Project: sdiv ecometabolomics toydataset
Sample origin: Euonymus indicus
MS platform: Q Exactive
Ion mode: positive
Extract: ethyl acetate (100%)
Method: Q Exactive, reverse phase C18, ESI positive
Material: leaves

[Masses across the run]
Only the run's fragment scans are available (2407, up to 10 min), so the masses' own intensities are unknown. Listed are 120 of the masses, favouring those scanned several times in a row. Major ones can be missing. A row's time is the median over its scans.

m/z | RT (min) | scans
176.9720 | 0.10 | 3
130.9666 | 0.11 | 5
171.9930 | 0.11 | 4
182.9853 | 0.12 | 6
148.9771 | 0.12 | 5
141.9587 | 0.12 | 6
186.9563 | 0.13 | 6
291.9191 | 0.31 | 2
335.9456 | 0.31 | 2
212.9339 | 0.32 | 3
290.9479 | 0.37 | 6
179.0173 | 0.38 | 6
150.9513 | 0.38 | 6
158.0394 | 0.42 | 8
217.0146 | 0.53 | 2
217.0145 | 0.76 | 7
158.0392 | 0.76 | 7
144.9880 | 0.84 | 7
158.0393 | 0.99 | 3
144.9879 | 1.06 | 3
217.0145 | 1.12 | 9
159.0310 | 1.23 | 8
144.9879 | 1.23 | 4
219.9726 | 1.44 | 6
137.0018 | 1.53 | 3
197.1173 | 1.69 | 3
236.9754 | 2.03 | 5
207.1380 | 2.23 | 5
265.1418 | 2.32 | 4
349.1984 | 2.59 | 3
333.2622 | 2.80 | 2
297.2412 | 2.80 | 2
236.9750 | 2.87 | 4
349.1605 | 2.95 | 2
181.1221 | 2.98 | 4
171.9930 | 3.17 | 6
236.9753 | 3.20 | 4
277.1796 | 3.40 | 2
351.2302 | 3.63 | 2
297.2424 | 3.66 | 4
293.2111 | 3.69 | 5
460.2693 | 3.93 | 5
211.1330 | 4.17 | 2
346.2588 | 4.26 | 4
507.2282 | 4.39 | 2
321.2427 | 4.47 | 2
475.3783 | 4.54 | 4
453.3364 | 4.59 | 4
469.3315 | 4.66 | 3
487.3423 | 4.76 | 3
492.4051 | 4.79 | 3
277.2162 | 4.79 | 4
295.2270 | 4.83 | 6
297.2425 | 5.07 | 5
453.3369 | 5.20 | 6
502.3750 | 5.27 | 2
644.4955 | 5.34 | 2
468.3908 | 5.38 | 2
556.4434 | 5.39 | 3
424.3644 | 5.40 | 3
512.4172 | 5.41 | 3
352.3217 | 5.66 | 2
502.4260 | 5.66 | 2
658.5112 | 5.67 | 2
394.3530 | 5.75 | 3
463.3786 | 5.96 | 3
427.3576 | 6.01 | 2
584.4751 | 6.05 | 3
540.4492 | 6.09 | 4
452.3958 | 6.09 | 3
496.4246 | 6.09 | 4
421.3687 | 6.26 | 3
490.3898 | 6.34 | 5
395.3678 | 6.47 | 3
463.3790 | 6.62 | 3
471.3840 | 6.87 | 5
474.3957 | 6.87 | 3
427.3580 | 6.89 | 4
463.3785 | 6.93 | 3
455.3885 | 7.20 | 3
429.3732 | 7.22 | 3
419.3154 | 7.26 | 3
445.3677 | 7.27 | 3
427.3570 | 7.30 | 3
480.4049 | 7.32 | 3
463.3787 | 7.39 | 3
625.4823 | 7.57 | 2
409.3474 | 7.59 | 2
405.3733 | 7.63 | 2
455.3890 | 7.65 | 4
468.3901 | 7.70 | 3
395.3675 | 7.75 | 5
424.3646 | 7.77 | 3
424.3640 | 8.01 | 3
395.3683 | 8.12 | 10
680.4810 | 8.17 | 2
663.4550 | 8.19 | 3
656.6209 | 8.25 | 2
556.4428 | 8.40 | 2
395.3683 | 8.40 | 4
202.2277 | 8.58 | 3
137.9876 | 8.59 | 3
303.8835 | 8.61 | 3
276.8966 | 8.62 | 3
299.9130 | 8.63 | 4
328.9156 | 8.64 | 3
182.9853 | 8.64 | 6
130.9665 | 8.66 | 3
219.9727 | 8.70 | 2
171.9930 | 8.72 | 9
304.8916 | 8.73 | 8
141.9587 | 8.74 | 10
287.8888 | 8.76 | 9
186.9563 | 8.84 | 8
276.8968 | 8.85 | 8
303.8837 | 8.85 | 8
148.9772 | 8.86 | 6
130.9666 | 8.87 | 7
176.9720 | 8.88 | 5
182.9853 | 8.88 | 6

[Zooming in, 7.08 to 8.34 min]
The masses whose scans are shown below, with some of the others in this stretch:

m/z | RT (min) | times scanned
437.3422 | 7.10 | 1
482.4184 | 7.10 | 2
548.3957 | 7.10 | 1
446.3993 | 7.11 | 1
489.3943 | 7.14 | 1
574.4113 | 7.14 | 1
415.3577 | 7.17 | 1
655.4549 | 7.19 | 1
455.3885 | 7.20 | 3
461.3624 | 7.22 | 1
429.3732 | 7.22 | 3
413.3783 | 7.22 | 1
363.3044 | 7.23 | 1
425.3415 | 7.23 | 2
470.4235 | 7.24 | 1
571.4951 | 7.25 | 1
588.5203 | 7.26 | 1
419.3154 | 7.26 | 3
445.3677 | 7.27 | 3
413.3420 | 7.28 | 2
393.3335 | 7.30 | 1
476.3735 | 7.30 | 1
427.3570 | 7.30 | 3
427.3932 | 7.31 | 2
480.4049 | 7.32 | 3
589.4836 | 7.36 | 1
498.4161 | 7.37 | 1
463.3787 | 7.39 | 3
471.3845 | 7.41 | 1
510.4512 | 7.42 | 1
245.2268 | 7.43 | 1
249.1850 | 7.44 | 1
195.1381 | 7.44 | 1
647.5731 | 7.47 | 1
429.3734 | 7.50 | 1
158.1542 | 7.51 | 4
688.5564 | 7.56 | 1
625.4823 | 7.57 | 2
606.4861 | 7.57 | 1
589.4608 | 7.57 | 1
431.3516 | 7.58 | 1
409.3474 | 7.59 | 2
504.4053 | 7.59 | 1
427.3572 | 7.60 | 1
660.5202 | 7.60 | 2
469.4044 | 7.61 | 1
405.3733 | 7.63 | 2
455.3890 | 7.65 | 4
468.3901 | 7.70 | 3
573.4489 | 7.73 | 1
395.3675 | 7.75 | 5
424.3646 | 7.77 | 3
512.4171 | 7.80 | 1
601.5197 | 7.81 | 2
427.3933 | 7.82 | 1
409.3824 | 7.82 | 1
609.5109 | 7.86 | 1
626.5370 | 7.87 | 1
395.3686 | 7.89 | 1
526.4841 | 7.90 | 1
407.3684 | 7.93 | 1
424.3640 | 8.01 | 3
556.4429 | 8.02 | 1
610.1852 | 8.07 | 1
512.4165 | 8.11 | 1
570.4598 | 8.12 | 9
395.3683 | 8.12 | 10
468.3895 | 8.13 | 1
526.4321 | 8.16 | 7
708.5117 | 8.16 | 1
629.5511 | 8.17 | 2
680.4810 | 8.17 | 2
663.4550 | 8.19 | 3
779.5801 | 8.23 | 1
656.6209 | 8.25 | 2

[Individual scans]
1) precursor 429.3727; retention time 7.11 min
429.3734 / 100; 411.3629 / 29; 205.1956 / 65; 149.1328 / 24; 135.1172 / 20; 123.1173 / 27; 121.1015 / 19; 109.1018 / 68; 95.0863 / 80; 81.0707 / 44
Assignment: Ion formula C29H49O2+; adduct and structure open.
Assigned peaks:
  m/z 81.0707 C6H9+
  m/z 95.0863 C7H11+
  m/z 109.1018 C8H13+
  m/z 121.1015 C9H13+
  m/z 123.1173 C9H15+
  m/z 135.1172 C10H15+
  m/z 149.1328 C11H17+
  m/z 205.1956 C15H25+
  m/z 411.3629 C29H47O+ (H2O lost)
  m/z 429.3734 C29H49O2+ precursor

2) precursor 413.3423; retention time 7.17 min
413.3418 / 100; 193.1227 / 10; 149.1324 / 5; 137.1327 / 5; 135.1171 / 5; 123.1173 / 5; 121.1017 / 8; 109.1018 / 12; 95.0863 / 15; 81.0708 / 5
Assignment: Ion formula C28H45O2+; adduct and structure open.
Assigned peaks:
  m/z 81.0708 C6H9+
  m/z 95.0863 C7H11+
  m/z 109.1018 C8H13+
  m/z 121.1017 C9H13+
  m/z 123.1173 C9H15+
  m/z 135.1171 C10H15+
  m/z 137.1327 C10H17+
  m/z 149.1324 C11H17+
  m/z 193.1227 C12H17O2+
  m/z 413.3418 C28H45O2+ precursor

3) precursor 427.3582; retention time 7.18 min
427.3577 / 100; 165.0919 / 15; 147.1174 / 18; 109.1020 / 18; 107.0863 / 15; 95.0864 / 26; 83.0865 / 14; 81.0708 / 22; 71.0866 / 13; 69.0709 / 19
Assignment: Ion formula C29H47O2+; adduct and structure open.
Assigned peaks:
  m/z 69.0709 C5H9+
  m/z 71.0866 C5H11+
  m/z 81.0708 C6H9+
  m/z 83.0865 C6H11+
  m/z 95.0864 C7H11+
  m/z 107.0863 C8H11+
  m/z 109.1020 C8H13+
  m/z 147.1174 C11H15+
  m/z 165.0919 C10H13O2+
  m/z 427.3577 C29H47O2+ precursor

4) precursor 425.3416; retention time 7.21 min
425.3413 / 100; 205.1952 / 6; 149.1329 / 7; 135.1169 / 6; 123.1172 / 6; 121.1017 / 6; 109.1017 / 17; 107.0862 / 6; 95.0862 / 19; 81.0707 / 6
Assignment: Ion formula C29H45O2+; adduct and structure open.
Assigned peaks:
  m/z 81.0707 C6H9+
  m/z 95.0862 C7H11+
  m/z 107.0862 C8H11+
  m/z 109.1017 C8H13+
  m/z 121.1017 C9H13+
  m/z 123.1172 C9H15+
  m/z 135.1169 C10H15+
  m/z 149.1329 C11H17+
  m/z 205.1952 C15H25+
  m/z 425.3413 C29H45O2+ precursor

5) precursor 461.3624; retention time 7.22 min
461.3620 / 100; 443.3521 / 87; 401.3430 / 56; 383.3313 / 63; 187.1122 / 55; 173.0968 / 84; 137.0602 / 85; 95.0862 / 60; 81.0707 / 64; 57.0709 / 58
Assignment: Ion formula C29H49O4+; adduct and structure open.
Assigned peaks:
  m/z 57.0709 C4H9+
  m/z 81.0707 C6H9+
  m/z 95.0862 C7H11+
  m/z 137.0602 C8H9O2+
  m/z 173.0968 C12H13O+
  m/z 187.1122 C13H15O+
  m/z 383.3313 C27H43O+ (C2H6O3 lost)
  m/z 401.3430 C27H45O2+ (C2H4O2 lost)
  m/z 443.3521 C29H47O3+ (H2O lost)
  m/z 461.3620 C29H49O4+ precursor

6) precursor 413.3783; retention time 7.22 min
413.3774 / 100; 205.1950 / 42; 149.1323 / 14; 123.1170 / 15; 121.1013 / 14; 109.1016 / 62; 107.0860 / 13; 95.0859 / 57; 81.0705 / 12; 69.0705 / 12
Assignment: Ion formula C29H49O+; adduct and structure open.
Assigned peaks:
  m/z 69.0705 C5H9+
  m/z 81.0705 C6H9+
  m/z 95.0859 C7H11+
  m/z 107.0860 C8H11+
  m/z 109.1016 C8H13+
  m/z 121.1013 C9H13+
  m/z 123.1170 C9H15+
  m/z 149.1323 C11H17+
  m/z 205.1950 C15H25+
  m/z 413.3774 C29H49O+ precursor
Possible structures for C29H48O [M+H]+ (probability):
  4,4-dimethyl-5alpha-cholesta-8,24-dien-3beta-ol, CC(C)=CCCC(C)C1CCC2C3=C(CCC21C)C1(C)CCC(O)C(C)(C)C1CC3, p=0.06
  CC(C)=CCCC(C)C1CCC2(C)C3=C(CCC12)C1(C)CCC(O)C(C)(C)C1CC3, p=0.04
  CC1(C)CCC2=C(C1)C1CCC3C4(C)CCC(O)C(C)(C)C4CCC3(C)C1(C)CC2, p=0.03
  CC1CCC2(C)CCC3(C)C(=CCC4C5(C)CCC(O)C(C)(C)C5CCC43C)C2C1, p=0.03
  something else, p=0.84

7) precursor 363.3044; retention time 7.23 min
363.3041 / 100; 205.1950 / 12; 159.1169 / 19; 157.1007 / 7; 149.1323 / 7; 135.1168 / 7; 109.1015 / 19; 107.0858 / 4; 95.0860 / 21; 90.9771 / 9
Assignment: Best ion formula, uncertain: C27H39+.
Assigned peaks:
  m/z 95.0860 C7H11+
  m/z 107.0858 C8H11+
  m/z 109.1015 C8H13+
  m/z 135.1168 C10H15+
  m/z 149.1323 C11H17+
  m/z 159.1169 C12H15+
  m/z 205.1950 C15H25+
  m/z 363.3041 C27H39+ precursor

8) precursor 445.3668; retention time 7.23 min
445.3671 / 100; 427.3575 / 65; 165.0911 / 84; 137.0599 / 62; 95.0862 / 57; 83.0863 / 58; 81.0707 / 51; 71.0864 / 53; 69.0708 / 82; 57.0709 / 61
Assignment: Ion formula C29H49O3+; adduct and structure open.
Assigned peaks:
  m/z 57.0709 C4H9+
  m/z 69.0708 C5H9+
  m/z 71.0864 C5H11+
  m/z 81.0707 C6H9+
  m/z 83.0863 C6H11+
  m/z 95.0862 C7H11+
  m/z 137.0599 C8H9O2+
  m/z 165.0911 C10H13O2+
  m/z 427.3575 C29H47O2+ (H2O lost)
  m/z 445.3671 C29H49O3+ precursor
Possible structures (probability):
  CC(=O)C12OC(C)(CCCC(C)CCCC(C)CCCC(C)C)CCC1(O)C(=O)C(C)=C2C as [M+H-H2O]+, p=0.08
  Alpha-Tocospiro A, CC(=O)C1(O)C(C)=C(C)C(=O)C12CCC(C)(CCCC(C)CCCC(C)CCCC(C)C)O2 as [M+H-H2O]+, p=0.06
  CC(=CCC1=C(C)C(=O)C2(C)OC2(C)C1=O)CCCC(C)CCCC(C)CCCC(C)C as [M+H]+, p=0.05
  CC1=C(C)C(=O)C2(CCC(C)(O)CCCC(C)CCCC(C)CCCC(C)C)OC2(C)C1=O as [M+H-H2O]+, p=0.04
  something else, p=0.77

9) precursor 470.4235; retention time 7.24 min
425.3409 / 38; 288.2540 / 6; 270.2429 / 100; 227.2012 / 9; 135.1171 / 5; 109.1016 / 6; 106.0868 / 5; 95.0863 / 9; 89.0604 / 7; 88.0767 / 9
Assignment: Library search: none. Formula: undetermined. Fragments with one fitting formula: 109.1016 C8H13+, 95.0863 C7H11+, 89.0604 C4H9O2+.

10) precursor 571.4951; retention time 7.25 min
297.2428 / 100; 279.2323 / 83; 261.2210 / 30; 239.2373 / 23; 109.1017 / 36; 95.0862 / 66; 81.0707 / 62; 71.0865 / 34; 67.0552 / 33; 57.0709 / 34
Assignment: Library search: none. Candidate ion formulas, none certain: C34H67O6+ 0.18. Fragments with one fitting formula: 109.1017 C8H13+, 95.0862 C7H11+, 81.0707 C6H9+.

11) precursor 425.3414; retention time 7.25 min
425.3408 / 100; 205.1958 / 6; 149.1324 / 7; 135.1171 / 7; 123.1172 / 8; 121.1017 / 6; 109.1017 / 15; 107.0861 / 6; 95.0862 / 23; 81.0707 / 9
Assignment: Ion formula C29H45O2+; adduct and structure open.
Assigned peaks:
  m/z 81.0707 C6H9+
  m/z 95.0862 C7H11+
  m/z 107.0861 C8H11+
  m/z 109.1017 C8H13+
  m/z 121.1017 C9H13+
  m/z 123.1172 C9H15+
  m/z 135.1171 C10H15+
  m/z 149.1324 C11H17+
  m/z 205.1958 C15H25+
  m/z 425.3408 C29H45O2+ precursor

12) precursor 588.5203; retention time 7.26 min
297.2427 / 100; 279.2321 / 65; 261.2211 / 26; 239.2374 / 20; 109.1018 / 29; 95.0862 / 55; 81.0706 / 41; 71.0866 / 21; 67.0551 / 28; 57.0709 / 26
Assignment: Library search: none. Candidate ion formulas, none certain: C34H70NO6+ 0.71. Top candidate: [M+NH4]+ of C34H66O6. Assuming C34H70NO6+: fragment formulas: 297.2427 C18H33O3+, 279.2321 C18H31O2+, 239.2374 C16H31O+, 109.1018 C8H13+, 95.0862 C7H11+, 81.0706 C6H9+, 71.0866 C5H11+, 67.0551 C5H7+, 57.0709 C4H9+.

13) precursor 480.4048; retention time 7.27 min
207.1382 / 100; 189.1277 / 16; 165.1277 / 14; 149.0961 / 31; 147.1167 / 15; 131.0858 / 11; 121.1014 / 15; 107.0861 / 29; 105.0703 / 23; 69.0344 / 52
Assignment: Ion C29H54NO4+, likely [M+NH4]+ of C29H50O4; structure open.
Assigned peaks:
  m/z 69.0344 C4H5O+
  m/z 105.0703 C8H9+
  m/z 107.0861 C8H11+
  m/z 121.1014 C9H13+
  m/z 131.0858 C10H11+
  m/z 147.1167 C11H15+
  m/z 149.0961 C10H13O+
  m/z 165.1277 C11H17O+
  m/z 189.1277 C13H17O+
  m/z 207.1382 C13H19O2+
Possible structures for C29H50O4 [M+NH4]+ (probability):
  CCCCCCCCCCCCCCCC(=O)OC1CC(C)(C)C2(C=CC(C)=O)OC2(C)C1 (in silico), p=0.14
  something else, p=0.86

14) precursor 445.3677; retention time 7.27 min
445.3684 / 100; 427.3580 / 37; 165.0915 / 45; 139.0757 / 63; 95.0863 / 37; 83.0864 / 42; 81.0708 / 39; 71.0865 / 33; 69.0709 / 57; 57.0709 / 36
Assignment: Ion formula C29H49O3+; adduct and structure open.
Assigned peaks:
  m/z 57.0709 C4H9+
  m/z 69.0709 C5H9+
  m/z 71.0865 C5H11+
  m/z 81.0708 C6H9+
  m/z 83.0864 C6H11+
  m/z 95.0863 C7H11+
  m/z 139.0757 C8H11O2+
  m/z 165.0915 C10H13O2+
  m/z 427.3580 C29H47O2+ (H2O lost)
  m/z 445.3684 C29H49O3+ precursor
Possible structures for C29H48O3 [M+H]+ (probability):
  CC(=CC(=O)c1c(C)c(O)c(C)c(C)c1O)CCCC(C)CCCC(C)CCCC(C)C, p=0.06
  CC(=CCC1=C(C)C(=O)C2(C)OC2(C)C1=O)CCCC(C)CCCC(C)CCCC(C)C, p=0.03
  Cc1c(C)c2c(c(C=O)c1O)CCC(C)(CCCC(C)CCCC(C)CCCC(C)C)O2, p=0.03
  Cc1cc2c(c(C)c1O)C(=O)CC(C)(CCCC(C)CCCC(C)CCCCC(C)C)O2 (in silico), p=0.03
  something else, p=0.85

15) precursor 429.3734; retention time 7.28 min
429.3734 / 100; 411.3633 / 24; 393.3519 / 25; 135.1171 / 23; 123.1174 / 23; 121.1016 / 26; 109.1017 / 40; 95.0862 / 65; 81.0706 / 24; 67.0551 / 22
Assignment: Ion C29H49O2+, likely [M+H]+ of C29H48O2; structure open.
Assigned peaks:
  m/z 67.0551 C5H7+
  m/z 81.0706 C6H9+
  m/z 95.0862 C7H11+
  m/z 109.1017 C8H13+
  m/z 121.1016 C9H13+
  m/z 123.1174 C9H15+
  m/z 135.1171 C10H15+
  m/z 393.3519 C29H45+ (2 H2O lost)
  m/z 411.3633 C29H47O+ (H2O lost)
  m/z 429.3734 C29H49O2+ precursor
Possible structures for C29H48O2 [M+H]+ (probability):
  CC(CCC(C)(O)C1CC1)C1CCC2C3CC=C4CC(C)(O)CCC4(C)C3CCC12C, p=0.04
  CC1OC(=O)CC2C1(C)CCC1C2(C)CCC2(C)C3CC(C)(C)CCC3(C)CCC12C, p=0.04
  CC1(C)CCCC2(C)C1CCC1(C)C2CCC2C3(C)CCC(=O)C(C)(O)C3CCC21C, p=0.03
  something else, p=0.89

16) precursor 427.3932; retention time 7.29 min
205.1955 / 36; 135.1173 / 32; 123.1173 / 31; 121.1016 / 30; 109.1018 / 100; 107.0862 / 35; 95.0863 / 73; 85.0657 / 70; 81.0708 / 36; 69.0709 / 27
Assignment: Ion C30H51O+, likely [M+H]+ of C30H50O; structure open. Class: Prenol lipids.
Assigned peaks:
  m/z 69.0709 C5H9+
  m/z 81.0708 C6H9+
  m/z 85.0657 C5H9O+
  m/z 95.0863 C7H11+
  m/z 107.0862 C8H11+
  m/z 109.1018 C8H13+
  m/z 121.1016 C9H13+
  m/z 123.1173 C9H15+
  m/z 135.1173 C10H15+
  m/z 205.1955 C15H25+
Possible structures for C30H50O [M+H]+ (probability):
  Friedelin, CC1C(=O)CCC2C1(C)CCC1C2(C)CCC2(C)C3CC(C)(C)CCC3(C)CCC12C, p=0.33
  Germanicol, CC1(C)C=C2C3CCC4C5(C)CCC(O)C(C)(C)C5CCC4(C)C3(C)CCC2(C)CC1, p=0.08
  CC1C(=O)CCC2C1(C)CCC1(C)C3(C)CCC4(C)CCC(C)(C)CC4C3CCC21C, p=0.05
  CC1CC(C)(C)CC2C1CCC1(C)C3CCC4(C)C(C)C(=O)CCC4C3(C)CCC21C, p=0.03
  something else, p=0.51

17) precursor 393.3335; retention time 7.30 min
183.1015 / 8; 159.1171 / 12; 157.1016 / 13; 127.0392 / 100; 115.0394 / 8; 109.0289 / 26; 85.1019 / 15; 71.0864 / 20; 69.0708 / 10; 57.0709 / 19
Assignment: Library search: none. Formula: undetermined. Fragments with one fitting formula: 159.1171 C12H15+, 157.1016 C12H13+, 127.0392 C6H7O3+, 115.0394 C5H7O3+, 109.0289 C6H5O2+, 85.1019 C6H13+.

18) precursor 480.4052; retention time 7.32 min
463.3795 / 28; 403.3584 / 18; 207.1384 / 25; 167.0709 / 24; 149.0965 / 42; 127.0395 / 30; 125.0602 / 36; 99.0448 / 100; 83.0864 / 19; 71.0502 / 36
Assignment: Ion C29H54NO4+, likely [M+NH4]+ of C29H50O4; structure open.
Assigned peaks:
  m/z 71.0502 C4H7O+
  m/z 83.0864 C6H11+
  m/z 99.0448 C5H7O2+
  m/z 125.0602 C7H9O2+
  m/z 127.0395 C6H7O3+
  m/z 149.0965 C10H13O+
  m/z 167.0709 C9H11O3+
  m/z 207.1384 C13H19O2+
  m/z 403.3584 C27H47O2+ (C2H7NO2 lost)
  m/z 463.3795 C29H51O4+ (NH3 lost)
Possible structures for C29H50O4 [M+NH4]+ (probability):
  Alpha-Tocospiro A, CC(=O)C1(O)C(C)=C(C)C(=O)C12CCC(C)(CCCC(C)CCCC(C)CCCC(C)C)O2, p=0.28
  CC(=O)C12OC(C)(CCCC(C)CCCC(C)CCCC(C)C)CCC1(O)C(=O)C(C)=C2C, p=0.05
  something else, p=0.67

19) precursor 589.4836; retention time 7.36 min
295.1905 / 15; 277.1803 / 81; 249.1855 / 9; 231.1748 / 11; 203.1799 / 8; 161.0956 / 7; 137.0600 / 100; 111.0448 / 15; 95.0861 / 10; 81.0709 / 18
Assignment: Ion C37H65O5+, likely [M+H]+ of C37H64O5; structure open. Class: Glycerolipids. A better scan would help confirm this.
Assigned peaks:
  m/z 81.0709 C6H9+
  m/z 95.0861 C7H11+
  m/z 111.0448 C6H7O2+
  m/z 137.0600 C8H9O2+
  m/z 203.1799 C15H23+
  m/z 231.1748 C16H23O+
  m/z 249.1855 C16H25O2+
  m/z 277.1803 C17H25O3+
  m/z 295.1905 C17H27O4+

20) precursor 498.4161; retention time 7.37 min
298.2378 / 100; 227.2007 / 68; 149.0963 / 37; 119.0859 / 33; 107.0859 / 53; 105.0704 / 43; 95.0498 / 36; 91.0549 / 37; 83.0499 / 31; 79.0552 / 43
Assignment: Best ion formula, uncertain: C29H56NO5+. This ion alone may not settle the call.
Assigned peaks:
  m/z 79.0552 C6H7+
  m/z 83.0499 C5H7O+
  m/z 91.0549 C7H7+
  m/z 95.0498 C6H7O+
  m/z 105.0704 C8H9+
  m/z 107.0859 C8H11+
  m/z 119.0859 C9H11+
  m/z 149.0963 C10H13O+
  m/z 227.2007 C14H27O2+
  m/z 298.2378 C17H32NO3+

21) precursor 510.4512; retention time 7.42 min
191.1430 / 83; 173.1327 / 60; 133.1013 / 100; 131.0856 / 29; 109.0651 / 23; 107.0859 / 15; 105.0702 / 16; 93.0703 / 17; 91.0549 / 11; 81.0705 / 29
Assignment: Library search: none. Candidate ion formulas, none certain: C31H60NO4+ 0.88. Assuming C31H60NO4+: assigned ions: 191.1430 C13H19O+, 173.1327 C13H17+, 133.1013 C10H13+, 131.0856 C10H11+, 109.0651 C7H9O+, 107.0859 C8H11+, 105.0702 C8H9+, 93.0703 C7H9+, 91.0549 C7H7+, 81.0705 C6H9+.

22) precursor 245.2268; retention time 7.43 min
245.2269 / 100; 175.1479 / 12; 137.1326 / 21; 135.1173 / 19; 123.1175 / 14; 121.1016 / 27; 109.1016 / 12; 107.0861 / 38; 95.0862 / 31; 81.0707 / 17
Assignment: Best ion formula, uncertain: C18H29+.
Assigned peaks:
  m/z 81.0707 C6H9+
  m/z 95.0862 C7H11+
  m/z 107.0861 C8H11+
  m/z 109.1016 C8H13+
  m/z 121.1016 C9H13+
  m/z 123.1175 C9H15+
  m/z 135.1173 C10H15+
  m/z 137.1326 C10H17+
  m/z 175.1479 C13H19+ (C5H10 lost)
  m/z 245.2269 C18H29+ precursor

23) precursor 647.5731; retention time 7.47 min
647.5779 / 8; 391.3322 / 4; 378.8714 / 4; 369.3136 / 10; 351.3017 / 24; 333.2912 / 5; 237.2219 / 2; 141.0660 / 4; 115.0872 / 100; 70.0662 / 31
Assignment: Best ion formula, uncertain: C40H75N2O4+.
Assigned peaks:
  m/z 70.0662 C4H8N+
  m/z 115.0872 C5H11N2O+
  m/z 141.0660 C6H9N2O2+
  m/z 333.2912 C21H37N2O+
  m/z 351.3017 C21H39N2O2+
  m/z 369.3136 C21H41N2O3+
  m/z 391.3322 C24H43N2O2+
  m/z 647.5779 C40H75N2O4+ precursor

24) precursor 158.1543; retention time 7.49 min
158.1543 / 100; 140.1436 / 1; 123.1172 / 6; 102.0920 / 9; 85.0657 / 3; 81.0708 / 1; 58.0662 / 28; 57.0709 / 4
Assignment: Likely 2,2,6,6-Tetramethyl-4-piperidinol, CC1(C)CC(O)CC(C)(C)N1 (C9H19NO, [M+H]+).
Assigned peaks:
  m/z 57.0709 C4H9+
  m/z 58.0662 C3H8N+
  m/z 81.0708 C6H9+
  m/z 85.0657 C5H9O+ (C4H11N lost)
  m/z 102.0920 C5H12NO+ (C4H8 lost)
  m/z 123.1172 C9H15+ (H2O + NH3 lost)
  m/z 158.1543 C9H20NO+ precursor
Possible structures for C9H19NO [M+H]+ (probability):
  2,2,6,6-Tetramethyl-4-piperidinol, CC1(C)CC(O)CC(C)(C)N1, p=0.77
  something else, p=0.23

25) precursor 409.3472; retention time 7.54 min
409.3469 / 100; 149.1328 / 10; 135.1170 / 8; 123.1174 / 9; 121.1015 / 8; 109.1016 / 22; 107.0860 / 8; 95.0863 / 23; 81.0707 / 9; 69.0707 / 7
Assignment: [M+H]+ of C29H44O; best candidate, uncertain: CCC(C=CC(C)C1CCC2C3CCC4=CC(=O)C=CC4(C)C3CCC12C)C(C)C. Class: Steroids and steroid derivatives. A better scan would help confirm this.
Assigned peaks:
  m/z 69.0707 C5H9+
  m/z 81.0707 C6H9+
  m/z 95.0863 C7H11+
  m/z 107.0860 C8H11+
  m/z 109.1016 C8H13+
  m/z 121.1015 C9H13+
  m/z 123.1174 C9H15+
  m/z 135.1170 C10H15+
  m/z 149.1328 C11H17+
  m/z 409.3469 C29H45O+ precursor
Possible structures for C29H44O [M+H]+ (probability):
  CCC(C=CC(C)C1CCC2C3CCC4=CC(=O)C=CC4(C)C3CCC12C)C(C)C, p=0.53
  CCC(C=CC(C)C1CCC2C3CC(=O)C4=CC=CCC4(C)C3CCC12C)C(C)C, p=0.05
  CCC(C=CC(C)C1CCC2C3CCC4=CC=CC(=O)C4(C)C3CCC12C)C(C)C, p=0.04
  something else, p=0.38

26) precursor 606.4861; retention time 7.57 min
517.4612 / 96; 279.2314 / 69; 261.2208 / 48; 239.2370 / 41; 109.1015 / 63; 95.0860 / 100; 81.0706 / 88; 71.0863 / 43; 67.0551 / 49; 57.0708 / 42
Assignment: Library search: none. Formula: undetermined. Fragments with one fitting formula: 109.1015 C8H13+, 95.0860 C7H11+, 81.0706 C6H9+, 71.0863 C5H11+, 67.0551 C5H7+.

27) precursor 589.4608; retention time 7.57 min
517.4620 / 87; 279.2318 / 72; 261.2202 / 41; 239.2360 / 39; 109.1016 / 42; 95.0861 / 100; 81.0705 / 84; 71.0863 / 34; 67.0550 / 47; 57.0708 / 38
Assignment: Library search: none. Formula: undetermined. Fragments with one fitting formula: 109.1016 C8H13+, 95.0861 C7H11+, 81.0705 C6H9+, 71.0863 C5H11+, 67.0550 C5H7+.

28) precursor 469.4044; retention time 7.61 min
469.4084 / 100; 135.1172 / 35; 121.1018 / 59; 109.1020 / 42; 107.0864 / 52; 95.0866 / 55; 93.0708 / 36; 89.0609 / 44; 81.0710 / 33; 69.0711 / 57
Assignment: Ion C32H53O2+, likely [M+H]+ of C32H52O2; structure open.
Assigned peaks:
  m/z 69.0711 C5H9+
  m/z 81.0710 C6H9+
  m/z 93.0708 C7H9+
  m/z 95.0866 C7H11+
  m/z 107.0864 C8H11+
  m/z 109.1020 C8H13+
  m/z 121.1018 C9H13+
  m/z 135.1172 C10H15+
  m/z 469.4084 C32H53O2+ precursor

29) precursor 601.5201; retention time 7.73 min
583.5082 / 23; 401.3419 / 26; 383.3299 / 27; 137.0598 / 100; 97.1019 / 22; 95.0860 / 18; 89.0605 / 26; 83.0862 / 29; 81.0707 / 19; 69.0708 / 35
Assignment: Best ion formula, uncertain: C39H69O4+.
Assigned peaks:
  m/z 69.0708 C5H9+
  m/z 81.0707 C6H9+
  m/z 83.0862 C6H11+
  m/z 95.0860 C7H11+
  m/z 97.1019 C7H13+
  m/z 137.0598 C8H9O2+
  m/z 401.3419 C27H45O2+
  m/z 583.5082 C39H67O3+ (H2O lost)

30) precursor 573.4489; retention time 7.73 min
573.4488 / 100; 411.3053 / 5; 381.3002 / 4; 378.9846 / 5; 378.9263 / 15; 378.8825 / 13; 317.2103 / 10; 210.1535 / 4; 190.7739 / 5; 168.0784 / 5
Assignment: Best ion formula, uncertain: C34H62NaO5+. This ion alone may not settle the call.

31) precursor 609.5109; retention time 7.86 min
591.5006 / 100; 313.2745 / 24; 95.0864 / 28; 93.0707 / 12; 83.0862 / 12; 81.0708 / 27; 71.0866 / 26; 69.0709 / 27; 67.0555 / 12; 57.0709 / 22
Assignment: Ion C37H69O6+, likely [M+H]+ of C37H68O6; structure open. Class: Glycerolipids.
Assigned peaks:
  m/z 57.0709 C4H9+
  m/z 69.0709 C5H9+
  m/z 71.0866 C5H11+
  m/z 81.0708 C6H9+
  m/z 83.0862 C6H11+
  m/z 93.0707 C7H9+
  m/z 95.0864 C7H11+
  m/z 313.2745 C19H37O3+
  m/z 591.5006 C37H67O5+ (H2O lost)

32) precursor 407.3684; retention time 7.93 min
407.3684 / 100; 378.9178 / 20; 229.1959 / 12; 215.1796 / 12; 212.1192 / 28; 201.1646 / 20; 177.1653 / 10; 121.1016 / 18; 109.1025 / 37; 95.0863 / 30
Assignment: Ion formula C30H47+; adduct and structure open. A better scan would help confirm this.
Assigned peaks:
  m/z 95.0863 C7H11+
  m/z 109.1025 C8H13+
  m/z 121.1016 C9H13+
  m/z 177.1653 C13H21+
  m/z 201.1646 C15H21+
  m/z 215.1796 C16H23+
  m/z 229.1959 C17H25+
  m/z 407.3684 C30H47+ precursor
Possible structures (probability):
  Betulin, C=C(C)C1CCC2(CO)CCC3(C)C(CCC4C5(C)CCC(O)C(C)(C)C5CCC43C)C12 as [M+H-2H2O]+, p=0.05
  13(18)-Oleanen-3-one, CC1(C)CCC2(C)CCC3(C)C(=C2C1)CCC1C2(C)CCC(=O)C(C)(C)C2CCC13C as [M+H-H2O]+, p=0.03
  16alpha-hydroxy-beta-amyrin, CC1(C)CCC2(C)C(O)CC3(C)C(=CCC4C5(C)CCC(O)C(C)(C)C5CCC43C)C2C1 as [M+H-2H2O]+, p=0.03
  something else, p=0.89

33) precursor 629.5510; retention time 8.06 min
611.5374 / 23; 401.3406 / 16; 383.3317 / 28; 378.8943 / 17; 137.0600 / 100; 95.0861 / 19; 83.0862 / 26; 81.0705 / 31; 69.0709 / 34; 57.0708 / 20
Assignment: Best ion formula, uncertain: C41H73O4+.
Assigned peaks:
  m/z 57.0708 C4H9+
  m/z 69.0709 C5H9+
  m/z 81.0705 C6H9+
  m/z 83.0862 C6H11+
  m/z 95.0861 C7H11+
  m/z 137.0600 C8H9O2+
  m/z 383.3317 C27H43O+

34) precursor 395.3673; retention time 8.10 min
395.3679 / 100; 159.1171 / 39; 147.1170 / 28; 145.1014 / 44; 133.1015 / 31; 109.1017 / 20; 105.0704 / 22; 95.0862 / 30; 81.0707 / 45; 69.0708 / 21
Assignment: Ion C29H47+, likely [M+H-2H2O]+ of C29H50O2; structure open. Class: Steroids and steroid derivatives.
Assigned peaks:
  m/z 69.0708 C5H9+
  m/z 81.0707 C6H9+
  m/z 95.0862 C7H11+
  m/z 105.0704 C8H9+
  m/z 109.1017 C8H13+
  m/z 133.1015 C10H13+
  m/z 145.1014 C11H13+
  m/z 147.1170 C11H15+
  m/z 159.1171 C12H15+
  m/z 395.3679 C29H47+ precursor

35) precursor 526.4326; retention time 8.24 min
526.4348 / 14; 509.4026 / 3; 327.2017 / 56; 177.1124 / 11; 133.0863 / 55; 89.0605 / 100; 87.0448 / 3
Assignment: Ion C27H60NO8+, likely [M+NH4]+ of C27H56O8; structure open. Class: Organooxygen compounds.
Assigned peaks:
  m/z 327.2017 C14H31O8+
  m/z 526.4348 C27H60NO8+ precursor
Possible structures for C27H56O8 [M+NH4]+ (probability):
  CCCCCCCCCCCCCOCCOCCOCCOCCOCCOCCOCCO, p=0.19
  CCCCCCCCCCCC(C)OCCOCCOCCOCCOCCOCCOCCO (in silico), p=0.10
  something else, p=0.71

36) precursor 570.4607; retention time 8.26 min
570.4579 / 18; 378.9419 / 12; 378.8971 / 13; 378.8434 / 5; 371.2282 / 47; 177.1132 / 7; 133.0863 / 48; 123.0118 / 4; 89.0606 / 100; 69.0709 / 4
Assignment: Ion C29H64NO9+, likely [M+NH4]+ of C29H60O9; structure open.
Assigned peaks:
  m/z 89.0606 C4H9O2+
  m/z 133.0863 C6H13O3+
  m/z 177.1132 C8H17O4+
  m/z 371.2282 C16H35O9+
  m/z 570.4579 C29H64NO9+ precursor
Possible structures for C29H60O9 [M+NH4]+ (probability):
  CCCCCCCCCCCC(C)OCCOCCOCCOCCOCCOCCOCCOCCO, p=0.26
  CCCCCCCCCCCCCOCCOCCOCCOCCOCCOCCOCCOCCO, p=0.14
  CCCCCCCCCCC(CC)OCCOCCOCCOCCOCCOCCOCCOCCO (in silico), p=0.04
  CCCCCCC(CCCCCC)OCCOCCOCCOCCOCCOCCOCCOCCO (in silico), p=0.03
  something else, p=0.53

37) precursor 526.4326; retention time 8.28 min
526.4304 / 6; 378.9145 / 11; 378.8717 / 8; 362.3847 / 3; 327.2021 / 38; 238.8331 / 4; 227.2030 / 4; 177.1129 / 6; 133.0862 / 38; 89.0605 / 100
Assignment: Ion C27H60NO8+, likely [M+NH4]+ of C27H56O8; structure open. Class: Organooxygen compounds.
Assigned peaks:
  m/z 327.2021 C14H31O8+
  m/z 526.4304 C27H60NO8+ precursor
Possible structures for C27H56O8 [M+NH4]+ (probability):
  CCCCCCCCCCCCCOCCOCCOCCOCCOCCOCCOCCO, p=0.19
  CCCCCCCCCCCC(C)OCCOCCOCCOCCOCCOCCOCCO (in silico), p=0.10
  something else, p=0.71

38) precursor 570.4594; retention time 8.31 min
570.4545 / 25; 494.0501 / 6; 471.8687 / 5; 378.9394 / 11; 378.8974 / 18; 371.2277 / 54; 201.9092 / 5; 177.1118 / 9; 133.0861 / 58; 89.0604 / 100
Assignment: Ion C29H64NO9+, likely [M+NH4]+ of C29H60O9; structure open.
Assigned peaks:
  m/z 89.0604 C4H9O2+
  m/z 133.0861 C6H13O3+
  m/z 177.1118 C8H17O4+
  m/z 371.2277 C16H35O9+
  m/z 570.4545 C29H64NO9+ precursor
Possible structures for C29H60O9 [M+NH4]+ (probability):
  CCCCCCCCCCCC(C)OCCOCCOCCOCCOCCOCCOCCOCCO, p=0.26
  CCCCCCCCCCCCCOCCOCCOCCOCCOCCOCCOCCOCCO, p=0.14
  CCCCCCCCCCC(CC)OCCOCCOCCOCCOCCOCCOCCOCCO (in silico), p=0.04
  CCCCCCC(CCCCCC)OCCOCCOCCOCCOCCOCCOCCOCCO (in silico), p=0.03
  something else, p=0.53

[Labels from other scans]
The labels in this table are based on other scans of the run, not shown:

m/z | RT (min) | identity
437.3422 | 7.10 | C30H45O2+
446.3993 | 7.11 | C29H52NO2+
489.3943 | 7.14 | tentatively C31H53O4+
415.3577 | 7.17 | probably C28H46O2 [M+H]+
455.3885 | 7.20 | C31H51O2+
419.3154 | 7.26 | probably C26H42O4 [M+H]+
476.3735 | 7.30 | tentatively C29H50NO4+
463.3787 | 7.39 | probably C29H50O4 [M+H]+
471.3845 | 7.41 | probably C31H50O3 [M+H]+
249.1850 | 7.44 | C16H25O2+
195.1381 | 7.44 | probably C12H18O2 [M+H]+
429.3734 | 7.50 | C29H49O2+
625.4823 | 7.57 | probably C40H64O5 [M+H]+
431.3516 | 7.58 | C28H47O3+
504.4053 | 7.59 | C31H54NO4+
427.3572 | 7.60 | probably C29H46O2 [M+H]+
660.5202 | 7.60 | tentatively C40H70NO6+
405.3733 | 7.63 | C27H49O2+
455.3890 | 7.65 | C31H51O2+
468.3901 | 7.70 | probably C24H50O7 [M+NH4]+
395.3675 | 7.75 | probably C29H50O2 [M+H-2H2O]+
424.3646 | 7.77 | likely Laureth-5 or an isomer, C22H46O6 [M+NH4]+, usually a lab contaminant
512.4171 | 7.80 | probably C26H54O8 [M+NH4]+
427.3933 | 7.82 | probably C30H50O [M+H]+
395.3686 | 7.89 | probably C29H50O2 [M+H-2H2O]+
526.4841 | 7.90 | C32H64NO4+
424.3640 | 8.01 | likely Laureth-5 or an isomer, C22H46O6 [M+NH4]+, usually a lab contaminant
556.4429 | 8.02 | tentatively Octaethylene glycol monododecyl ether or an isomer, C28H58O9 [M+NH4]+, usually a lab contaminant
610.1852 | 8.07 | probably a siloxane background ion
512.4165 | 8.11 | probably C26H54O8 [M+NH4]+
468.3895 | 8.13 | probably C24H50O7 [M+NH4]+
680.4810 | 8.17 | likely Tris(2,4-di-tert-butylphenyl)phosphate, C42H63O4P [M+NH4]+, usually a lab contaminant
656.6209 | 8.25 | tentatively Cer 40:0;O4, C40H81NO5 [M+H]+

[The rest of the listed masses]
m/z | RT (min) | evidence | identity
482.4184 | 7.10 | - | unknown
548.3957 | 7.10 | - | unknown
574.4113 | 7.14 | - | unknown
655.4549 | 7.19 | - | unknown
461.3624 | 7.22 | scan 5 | C29H49O4+
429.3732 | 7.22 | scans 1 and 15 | probably C29H48O2 [M+H]+
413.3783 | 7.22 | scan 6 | C29H49O+
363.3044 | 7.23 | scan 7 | tentatively C27H39+
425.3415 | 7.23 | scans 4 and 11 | C29H45O2+
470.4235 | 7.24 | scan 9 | unknown
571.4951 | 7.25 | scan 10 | unknown
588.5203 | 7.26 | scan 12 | unknown
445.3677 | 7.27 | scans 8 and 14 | C29H49O3+
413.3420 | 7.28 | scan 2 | C28H45O2+
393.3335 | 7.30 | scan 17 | unknown
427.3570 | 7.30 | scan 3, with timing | probably [M+H-2H2O]+ of the molecule that gives 463.3787 (C29H50O4)
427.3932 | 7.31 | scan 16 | probably C30H50O [M+H]+
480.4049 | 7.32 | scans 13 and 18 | probably C29H50O4 [M+NH4]+
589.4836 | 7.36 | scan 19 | probably C37H64O5 [M+H]+
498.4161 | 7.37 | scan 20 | tentatively C29H56NO5+
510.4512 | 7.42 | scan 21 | unknown
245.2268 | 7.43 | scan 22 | tentatively C18H29+
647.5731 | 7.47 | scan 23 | tentatively C40H75N2O4+
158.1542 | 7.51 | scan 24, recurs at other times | likely 2,2,6,6-Tetramethyl-4-piperidinol, C9H19NO [M+H]+, usually a lab contaminant (perhaps background, or a peak's tail)
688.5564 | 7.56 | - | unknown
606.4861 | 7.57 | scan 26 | unknown
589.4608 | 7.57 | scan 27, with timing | probably [M+H-2H2O]+ of the molecule that gives 625.4823 (C40H64O5)
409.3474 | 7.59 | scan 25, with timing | tentatively CCC(C=CC(C)C1CCC2C3CCC4=CC(=O)C=CC4(C)C3CCC12C)C(C)C, C29H44O [M+H]+, though it may just be [M+H-H2O]+ of the molecule that gives 427.3572 (C29H46O2)
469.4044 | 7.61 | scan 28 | probably C32H52O2 [M+H]+
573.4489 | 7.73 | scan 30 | tentatively C34H62NaO5+
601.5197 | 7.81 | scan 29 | tentatively C39H69O4+
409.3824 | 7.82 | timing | probably [M+H-H2O]+ of the molecule that gives 427.3933 (C30H50O)
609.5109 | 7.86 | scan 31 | probably C37H68O6 [M+H]+
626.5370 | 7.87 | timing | probably [M+NH4]+ of the molecule that gives 609.5109 (C37H68O6)
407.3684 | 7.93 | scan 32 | probably C30H47+
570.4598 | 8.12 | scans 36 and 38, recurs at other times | probably C29H60O9 [M+NH4]+ (perhaps background, or a peak's tail)
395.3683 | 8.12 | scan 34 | probably C29H50O2 [M+H-2H2O]+
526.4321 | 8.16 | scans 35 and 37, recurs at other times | probably C27H56O8 [M+NH4]+ (perhaps background, or a peak's tail)
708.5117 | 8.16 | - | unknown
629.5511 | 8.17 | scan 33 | tentatively C41H73O4+
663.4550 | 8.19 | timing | probably [M+H]+ of the molecule that gives 680.4810 (likely Tris(2,4-di-tert-butylphenyl)phosphate), usually a lab contaminant
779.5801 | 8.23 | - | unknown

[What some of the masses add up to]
- At 7.39 min, 2 masses probably come from one molecule, C29H50O4: 463.3787 [M+H]+ and 427.3570 [M+H-2H2O]+.
- At 7.57 min, 2 masses probably come from one molecule, C40H64O5: 625.4823 [M+H]+ and 589.4608 [M+H-2H2O]+.
- At 7.82 min, 2 masses probably come from one molecule, C30H50O: 427.3933 [M+H]+ and 409.3824 [M+H-H2O]+.
- At 7.86 min, 2 masses probably come from one molecule, C37H68O6: 609.5109 [M+H]+ and 626.5370 [M+NH4]+.
- At 8.17 min, 2 masses probably come from one molecule, likely Tris(2,4-di-tert-butylphenyl)phosphate (C42H63O4P), usually a lab contaminant: 680.4810 [M+NH4]+ and 663.4550 [M+H]+.